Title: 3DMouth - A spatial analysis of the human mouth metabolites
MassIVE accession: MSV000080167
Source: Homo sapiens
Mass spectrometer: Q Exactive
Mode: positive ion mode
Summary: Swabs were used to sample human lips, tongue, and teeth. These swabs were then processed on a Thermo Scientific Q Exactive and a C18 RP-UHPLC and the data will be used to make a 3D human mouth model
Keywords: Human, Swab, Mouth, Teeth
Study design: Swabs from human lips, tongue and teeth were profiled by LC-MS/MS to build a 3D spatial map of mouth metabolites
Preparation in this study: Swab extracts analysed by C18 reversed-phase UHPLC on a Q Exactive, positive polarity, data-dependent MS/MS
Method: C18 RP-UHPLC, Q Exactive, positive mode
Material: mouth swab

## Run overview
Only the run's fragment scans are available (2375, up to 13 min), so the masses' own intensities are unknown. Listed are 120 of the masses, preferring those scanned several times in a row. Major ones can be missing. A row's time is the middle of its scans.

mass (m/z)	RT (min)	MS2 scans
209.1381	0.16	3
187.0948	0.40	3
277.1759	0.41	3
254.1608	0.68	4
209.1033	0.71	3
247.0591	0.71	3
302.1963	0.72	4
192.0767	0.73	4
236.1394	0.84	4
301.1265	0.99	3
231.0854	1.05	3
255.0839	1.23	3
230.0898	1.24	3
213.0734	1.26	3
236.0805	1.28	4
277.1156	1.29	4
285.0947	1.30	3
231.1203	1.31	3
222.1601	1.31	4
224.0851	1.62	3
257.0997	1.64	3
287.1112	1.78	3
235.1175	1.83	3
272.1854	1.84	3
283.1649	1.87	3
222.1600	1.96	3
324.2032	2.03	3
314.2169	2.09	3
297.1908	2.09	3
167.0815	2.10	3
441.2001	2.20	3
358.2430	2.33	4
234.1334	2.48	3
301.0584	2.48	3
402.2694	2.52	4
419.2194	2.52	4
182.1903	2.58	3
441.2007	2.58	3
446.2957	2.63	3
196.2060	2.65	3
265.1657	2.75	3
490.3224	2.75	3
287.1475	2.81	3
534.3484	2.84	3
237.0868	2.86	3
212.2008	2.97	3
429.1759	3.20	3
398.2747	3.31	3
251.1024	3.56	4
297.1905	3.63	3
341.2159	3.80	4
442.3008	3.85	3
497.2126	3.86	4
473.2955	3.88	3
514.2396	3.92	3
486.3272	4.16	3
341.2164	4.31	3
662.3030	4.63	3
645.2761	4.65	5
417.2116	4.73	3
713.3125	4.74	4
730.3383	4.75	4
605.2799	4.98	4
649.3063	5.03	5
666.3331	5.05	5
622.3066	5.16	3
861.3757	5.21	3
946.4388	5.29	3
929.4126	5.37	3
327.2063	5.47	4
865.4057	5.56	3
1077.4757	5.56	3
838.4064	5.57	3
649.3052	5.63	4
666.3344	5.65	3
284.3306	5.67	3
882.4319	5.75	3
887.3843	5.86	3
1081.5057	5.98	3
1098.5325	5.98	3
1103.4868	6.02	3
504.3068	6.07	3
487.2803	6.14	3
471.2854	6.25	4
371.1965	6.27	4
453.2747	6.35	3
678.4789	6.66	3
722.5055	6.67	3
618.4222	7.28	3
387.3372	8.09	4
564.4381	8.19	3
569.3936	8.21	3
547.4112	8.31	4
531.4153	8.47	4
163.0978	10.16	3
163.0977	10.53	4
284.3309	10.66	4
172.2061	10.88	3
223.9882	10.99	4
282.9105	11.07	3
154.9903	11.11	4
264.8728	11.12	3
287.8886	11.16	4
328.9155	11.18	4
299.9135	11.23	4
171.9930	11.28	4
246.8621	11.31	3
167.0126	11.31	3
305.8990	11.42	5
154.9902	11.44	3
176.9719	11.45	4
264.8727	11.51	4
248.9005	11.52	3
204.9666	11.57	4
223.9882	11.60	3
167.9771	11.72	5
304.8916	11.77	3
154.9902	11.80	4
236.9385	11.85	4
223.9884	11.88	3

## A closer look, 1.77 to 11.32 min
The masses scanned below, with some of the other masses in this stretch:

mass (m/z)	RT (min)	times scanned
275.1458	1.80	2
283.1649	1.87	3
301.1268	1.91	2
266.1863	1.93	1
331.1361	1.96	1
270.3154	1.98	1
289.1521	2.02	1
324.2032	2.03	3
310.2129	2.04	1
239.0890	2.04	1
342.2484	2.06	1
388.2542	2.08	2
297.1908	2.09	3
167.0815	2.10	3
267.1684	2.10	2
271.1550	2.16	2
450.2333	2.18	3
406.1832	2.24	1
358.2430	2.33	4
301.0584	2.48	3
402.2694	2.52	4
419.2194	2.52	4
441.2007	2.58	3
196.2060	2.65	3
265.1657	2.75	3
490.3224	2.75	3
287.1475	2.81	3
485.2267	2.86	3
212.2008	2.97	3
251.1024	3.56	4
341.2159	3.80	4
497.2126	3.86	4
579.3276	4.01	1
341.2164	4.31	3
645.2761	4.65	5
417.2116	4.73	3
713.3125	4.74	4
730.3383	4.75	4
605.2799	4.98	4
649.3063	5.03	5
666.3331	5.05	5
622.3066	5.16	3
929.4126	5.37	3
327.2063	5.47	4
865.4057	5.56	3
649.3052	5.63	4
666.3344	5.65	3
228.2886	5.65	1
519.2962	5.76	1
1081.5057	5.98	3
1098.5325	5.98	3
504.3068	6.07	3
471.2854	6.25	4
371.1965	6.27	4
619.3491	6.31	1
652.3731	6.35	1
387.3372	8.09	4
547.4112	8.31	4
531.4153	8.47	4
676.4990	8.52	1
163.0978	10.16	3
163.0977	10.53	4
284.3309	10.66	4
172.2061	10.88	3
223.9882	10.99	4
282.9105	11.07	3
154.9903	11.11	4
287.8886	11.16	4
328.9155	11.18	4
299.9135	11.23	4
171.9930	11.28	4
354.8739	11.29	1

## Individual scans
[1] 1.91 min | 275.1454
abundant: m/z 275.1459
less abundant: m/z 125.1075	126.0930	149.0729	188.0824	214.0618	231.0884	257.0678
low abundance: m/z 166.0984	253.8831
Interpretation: Tentative composition C11H24NaO6+. This ion alone may not settle the call.

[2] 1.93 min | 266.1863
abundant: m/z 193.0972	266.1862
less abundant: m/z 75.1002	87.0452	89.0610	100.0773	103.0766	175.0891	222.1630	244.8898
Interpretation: Ion formula C14H24N3O2+; adduct and structure open. This scan alone may not settle the call.

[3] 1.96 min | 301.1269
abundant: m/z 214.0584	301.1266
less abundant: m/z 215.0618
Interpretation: Likely formula C13H18N4O3 ([M+Na]+, ion C13H18N4NaO3+). This ion alone may not settle the call.

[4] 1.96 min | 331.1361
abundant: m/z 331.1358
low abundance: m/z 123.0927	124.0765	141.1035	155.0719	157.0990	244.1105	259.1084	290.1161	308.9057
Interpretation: Ion formula C13H24NaO8+; adduct and structure open. This ion alone may not settle the call.

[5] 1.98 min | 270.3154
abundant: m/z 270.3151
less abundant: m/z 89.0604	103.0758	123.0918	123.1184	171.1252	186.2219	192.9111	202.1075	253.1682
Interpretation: Tentative composition C18H40N+.

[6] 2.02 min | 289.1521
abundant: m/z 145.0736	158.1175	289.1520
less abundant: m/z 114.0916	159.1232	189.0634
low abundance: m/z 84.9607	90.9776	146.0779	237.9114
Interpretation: Tentative composition C14H22N2NaO3+. This ion alone may not settle the call.

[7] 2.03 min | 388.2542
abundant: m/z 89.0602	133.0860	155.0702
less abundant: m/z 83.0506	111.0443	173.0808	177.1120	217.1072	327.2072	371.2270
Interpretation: Neutral losses: NH3 to 371.2270. [M+NH4]+ of C16H34O9; best candidate, uncertain: Octaethylene glycol, OCCOCCOCCOCCOCCOCCOCCOCCO.
Candidates for C16H34O9 [M+NH4]+, with the chance of each: Octaethylene glycol, OCCOCCOCCOCCOCCOCCOCCOCCO 54% | other 46%

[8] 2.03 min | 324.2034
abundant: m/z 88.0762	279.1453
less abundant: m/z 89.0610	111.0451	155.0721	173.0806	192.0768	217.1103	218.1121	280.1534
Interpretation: Neutral losses: C2H7N to 279.1453. Ion formula C14H30NO7+; adduct and structure open. This scan alone may not settle the call.

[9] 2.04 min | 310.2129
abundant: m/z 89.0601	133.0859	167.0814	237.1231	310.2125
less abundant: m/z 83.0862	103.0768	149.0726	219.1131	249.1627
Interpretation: Small ions: 89.0601 C4H9O2+, 83.0862 C6H11+. Possible markers: 89.0601 (polyethylene glycol unit).

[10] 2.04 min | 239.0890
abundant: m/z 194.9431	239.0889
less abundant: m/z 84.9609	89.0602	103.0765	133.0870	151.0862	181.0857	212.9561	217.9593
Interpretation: Ion formula C10H16NaO5+; adduct and structure open. This ion alone may not settle the call.

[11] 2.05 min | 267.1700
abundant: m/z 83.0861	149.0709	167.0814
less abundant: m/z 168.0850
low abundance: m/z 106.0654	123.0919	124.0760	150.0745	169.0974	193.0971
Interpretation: Tentative composition C14H23N2O3+.

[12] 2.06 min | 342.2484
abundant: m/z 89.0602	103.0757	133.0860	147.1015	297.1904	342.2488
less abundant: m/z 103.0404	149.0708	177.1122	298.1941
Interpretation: Neutral losses: C2H7N to 297.1904. Likely formula C15H32O7 ([M+NH4]+, ion C15H36NO7+). This scan alone may not settle the call.

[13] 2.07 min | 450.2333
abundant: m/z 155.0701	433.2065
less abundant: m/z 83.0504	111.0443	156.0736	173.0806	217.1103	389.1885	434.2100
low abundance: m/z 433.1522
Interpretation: Neutral losses: NH3 to 433.2065. Likely 1,4,7,14,17,20-hexaoxacyclohexacosane-8,13,21,26-tetrone, O=C1CCCCC(=O)OCCOCCOC(=O)CCCCC(=O)OCCOCCO1 (C20H32O10, [M+NH4]+).
Candidates for C20H32O10 [M+NH4]+, with the chance of each: 1,4,7,14,17,20-hexaoxacyclohexacosane-8,13,21,26-tetrone, O=C1CCCCC(=O)OCCOCCOC(=O)CCCCC(=O)OCCOCCO1 73% | other 27%

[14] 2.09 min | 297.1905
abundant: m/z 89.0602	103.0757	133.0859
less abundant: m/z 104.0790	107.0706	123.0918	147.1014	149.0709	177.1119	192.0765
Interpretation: Tentatively hexaethylene glycol monomethyl ether, COCCOCCOCCOCCOCCOCCO or a related isomer (C13H28O7, [M+H]+).
Candidates for C13H28O7 [M+H]+, with the chance of each: hexaethylene glycol monomethyl ether, COCCOCCOCCOCCOCCOCCO 45% | other 55%

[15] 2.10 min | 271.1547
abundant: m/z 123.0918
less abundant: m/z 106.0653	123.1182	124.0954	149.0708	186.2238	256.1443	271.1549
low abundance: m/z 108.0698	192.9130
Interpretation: Tentative composition C15H19N4O+.
Candidates for C15H18N4O [M+H]+, with the chance of each: 1,3-bis(5-amino-2-methylphenyl)urea, Cc1ccc(N)cc1NC(=O)Nc1cc(N)ccc1C 23% | 1,3-bis(3-amino-4-methylphenyl)urea, Cc1ccc(NC(=O)Nc2ccc(C)c(N)c2)cc1N 7% | other 70%

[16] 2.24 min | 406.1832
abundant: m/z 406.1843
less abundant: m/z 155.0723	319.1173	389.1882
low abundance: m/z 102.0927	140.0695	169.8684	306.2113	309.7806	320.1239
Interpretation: Ranked ion formulas (unconfirmed): C21H28NO7+ 0.10.

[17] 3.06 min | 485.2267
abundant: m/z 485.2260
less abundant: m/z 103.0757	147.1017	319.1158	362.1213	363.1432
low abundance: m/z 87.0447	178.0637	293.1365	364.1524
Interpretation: Likely formula C25H30N6O3 ([M+Na]+, ion C25H30N6NaO3+). This scan alone may not settle the call.

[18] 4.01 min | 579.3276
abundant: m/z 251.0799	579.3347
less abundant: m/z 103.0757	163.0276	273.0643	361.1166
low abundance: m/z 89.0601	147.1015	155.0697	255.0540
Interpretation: Tentative composition C26H52NaO12+.

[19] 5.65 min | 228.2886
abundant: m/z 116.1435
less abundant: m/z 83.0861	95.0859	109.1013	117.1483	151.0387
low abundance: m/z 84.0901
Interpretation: No annotation.

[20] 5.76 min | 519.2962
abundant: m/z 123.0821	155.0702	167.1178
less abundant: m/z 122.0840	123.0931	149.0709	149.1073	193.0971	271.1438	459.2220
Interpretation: Small ions: 123.0931 C7H11N2+, 123.0821 C8H11O+.

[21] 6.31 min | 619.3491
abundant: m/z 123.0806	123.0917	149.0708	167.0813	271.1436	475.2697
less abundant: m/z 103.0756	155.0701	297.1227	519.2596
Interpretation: Unknown.

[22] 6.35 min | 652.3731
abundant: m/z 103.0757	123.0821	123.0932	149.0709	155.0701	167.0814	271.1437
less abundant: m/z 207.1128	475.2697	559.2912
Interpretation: Small ions: 123.0932 C7H11N2+, 123.0821 C8H11O+.

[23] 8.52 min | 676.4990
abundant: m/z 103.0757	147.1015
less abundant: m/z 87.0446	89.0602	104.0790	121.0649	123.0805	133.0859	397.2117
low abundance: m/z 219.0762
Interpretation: Small ions: 89.0602 C4H9O2+, 87.0446 C4H7O2+. Possible markers: 89.0602 (polyethylene glycol unit).

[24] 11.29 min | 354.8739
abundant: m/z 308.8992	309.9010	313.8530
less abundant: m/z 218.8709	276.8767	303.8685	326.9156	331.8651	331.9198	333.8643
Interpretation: Likely inorganic or metal-containing ion.

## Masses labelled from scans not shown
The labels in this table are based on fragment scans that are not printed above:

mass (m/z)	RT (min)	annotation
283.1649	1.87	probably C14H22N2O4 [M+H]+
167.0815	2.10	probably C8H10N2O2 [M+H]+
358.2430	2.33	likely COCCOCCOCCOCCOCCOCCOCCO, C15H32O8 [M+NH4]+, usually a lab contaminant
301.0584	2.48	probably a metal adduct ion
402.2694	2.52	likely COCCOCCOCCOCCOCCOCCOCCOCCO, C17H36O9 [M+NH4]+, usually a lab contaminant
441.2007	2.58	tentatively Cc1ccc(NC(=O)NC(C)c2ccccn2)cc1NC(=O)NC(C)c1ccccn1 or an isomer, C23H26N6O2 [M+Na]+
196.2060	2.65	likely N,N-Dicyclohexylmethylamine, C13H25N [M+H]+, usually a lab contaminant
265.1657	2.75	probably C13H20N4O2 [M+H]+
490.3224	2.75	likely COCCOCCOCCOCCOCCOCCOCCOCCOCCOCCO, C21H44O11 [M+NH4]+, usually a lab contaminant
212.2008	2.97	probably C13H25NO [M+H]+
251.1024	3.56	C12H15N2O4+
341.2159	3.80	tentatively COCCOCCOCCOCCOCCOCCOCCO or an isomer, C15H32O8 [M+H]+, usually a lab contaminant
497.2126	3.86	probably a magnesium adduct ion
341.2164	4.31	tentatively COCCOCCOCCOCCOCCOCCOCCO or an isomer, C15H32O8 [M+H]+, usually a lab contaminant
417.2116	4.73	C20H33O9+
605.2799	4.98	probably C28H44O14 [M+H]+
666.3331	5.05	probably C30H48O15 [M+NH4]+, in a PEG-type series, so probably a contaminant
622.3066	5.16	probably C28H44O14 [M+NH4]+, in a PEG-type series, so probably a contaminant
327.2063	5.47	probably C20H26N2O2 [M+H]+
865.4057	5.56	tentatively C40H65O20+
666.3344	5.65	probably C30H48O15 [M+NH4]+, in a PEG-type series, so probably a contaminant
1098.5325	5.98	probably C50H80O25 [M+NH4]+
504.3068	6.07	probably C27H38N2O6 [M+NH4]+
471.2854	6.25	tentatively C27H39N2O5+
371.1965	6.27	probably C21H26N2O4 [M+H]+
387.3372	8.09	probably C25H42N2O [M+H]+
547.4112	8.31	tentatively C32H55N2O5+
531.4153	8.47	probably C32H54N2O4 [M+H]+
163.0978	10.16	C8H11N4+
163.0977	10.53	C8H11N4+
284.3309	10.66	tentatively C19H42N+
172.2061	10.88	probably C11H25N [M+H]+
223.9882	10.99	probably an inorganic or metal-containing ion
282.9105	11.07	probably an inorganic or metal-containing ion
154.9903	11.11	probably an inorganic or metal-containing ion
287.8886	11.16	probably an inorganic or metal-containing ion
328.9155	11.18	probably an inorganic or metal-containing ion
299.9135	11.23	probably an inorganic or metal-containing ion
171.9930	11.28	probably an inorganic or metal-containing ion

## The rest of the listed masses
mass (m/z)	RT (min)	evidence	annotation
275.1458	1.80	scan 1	tentatively C11H24NaO6+
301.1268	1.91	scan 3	probably C13H18N4O3 [M+Na]+
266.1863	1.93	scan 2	probably C14H24N3O2+
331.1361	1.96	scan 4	probably C13H24NaO8+
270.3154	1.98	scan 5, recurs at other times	tentatively C18H40N+ (perhaps background, or a peak's tail)
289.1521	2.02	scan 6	tentatively C14H22N2NaO3+
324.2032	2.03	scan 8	probably C14H30NO7+
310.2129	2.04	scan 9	unassigned
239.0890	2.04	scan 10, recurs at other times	probably C10H16NaO5+ (perhaps background, or a peak's tail)
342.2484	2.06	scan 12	probably C15H32O7 [M+NH4]+, in a PEG-type series, so probably a contaminant
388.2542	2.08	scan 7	tentatively Octaethylene glycol, C16H34O9 [M+NH4]+, usually a lab contaminant
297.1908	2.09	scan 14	tentatively hexaethylene glycol monomethyl ether or an isomer, C13H28O7 [M+H]+, usually a lab contaminant
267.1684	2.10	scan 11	tentatively C14H23N2O3+
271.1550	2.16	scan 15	tentatively C15H19N4O+
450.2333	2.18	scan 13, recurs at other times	likely 1,4,7,14,17,20-hexaoxacyclohexacosane-8,13,21,26-tetrone, C20H32O10 [M+NH4]+, usually a lab contaminant (perhaps background, or a peak's tail)
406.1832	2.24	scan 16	unassigned
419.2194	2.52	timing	probably [M+H]+ of the molecule that gives 441.2007 (C23H26N6O2)
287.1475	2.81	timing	probably [M+Na]+ of the molecule that gives 265.1657 (C13H20N4O2)
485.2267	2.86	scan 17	probably C25H30N6O3 [M+Na]+
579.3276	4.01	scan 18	tentatively C26H52NaO12+
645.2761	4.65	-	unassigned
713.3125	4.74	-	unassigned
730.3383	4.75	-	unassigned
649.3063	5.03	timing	probably [M+H]+ of the molecule that gives 666.3331 (C30H48O15), in a PEG-type series, so probably a contaminant
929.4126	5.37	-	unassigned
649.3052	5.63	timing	probably [M+H]+ of the molecule that gives 666.3344 (C30H48O15), in a PEG-type series, so probably a contaminant
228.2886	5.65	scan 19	unassigned
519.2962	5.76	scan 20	unassigned
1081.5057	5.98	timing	probably [M+H]+ of the molecule that gives 1098.5325 (C50H80O25)
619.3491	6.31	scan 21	unassigned
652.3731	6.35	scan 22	unassigned
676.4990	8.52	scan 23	unassigned
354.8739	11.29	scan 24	probably an inorganic or metal-containing ion

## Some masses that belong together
- At 2.58 min, 2 masses probably come from one molecule, tentatively Cc1ccc(NC(=O)NC(C)c2ccccn2)cc1NC(=O)NC(C)c1ccccn1 or an isomer (C23H26N6O2): 441.2007 [M+Na]+ and 419.2194 [M+H]+.
- At 2.75 min, 2 masses probably come from one molecule, C13H20N4O2: 265.1657 [M+H]+ and 287.1475 [M+Na]+.
- At 5.05 min, 2 masses probably come from one molecule, C30H48O15, in a PEG-type series, so probably a contaminant: 666.3331 [M+NH4]+ and 649.3063 [M+H]+.
- At 5.65 min, 2 masses probably come from one molecule, C30H48O15, in a PEG-type series, so probably a contaminant: 666.3344 [M+NH4]+ and 649.3052 [M+H]+.
- At 5.98 min, 2 masses probably come from one molecule, C50H80O25: 1098.5325 [M+NH4]+ and 1081.5057 [M+H]+.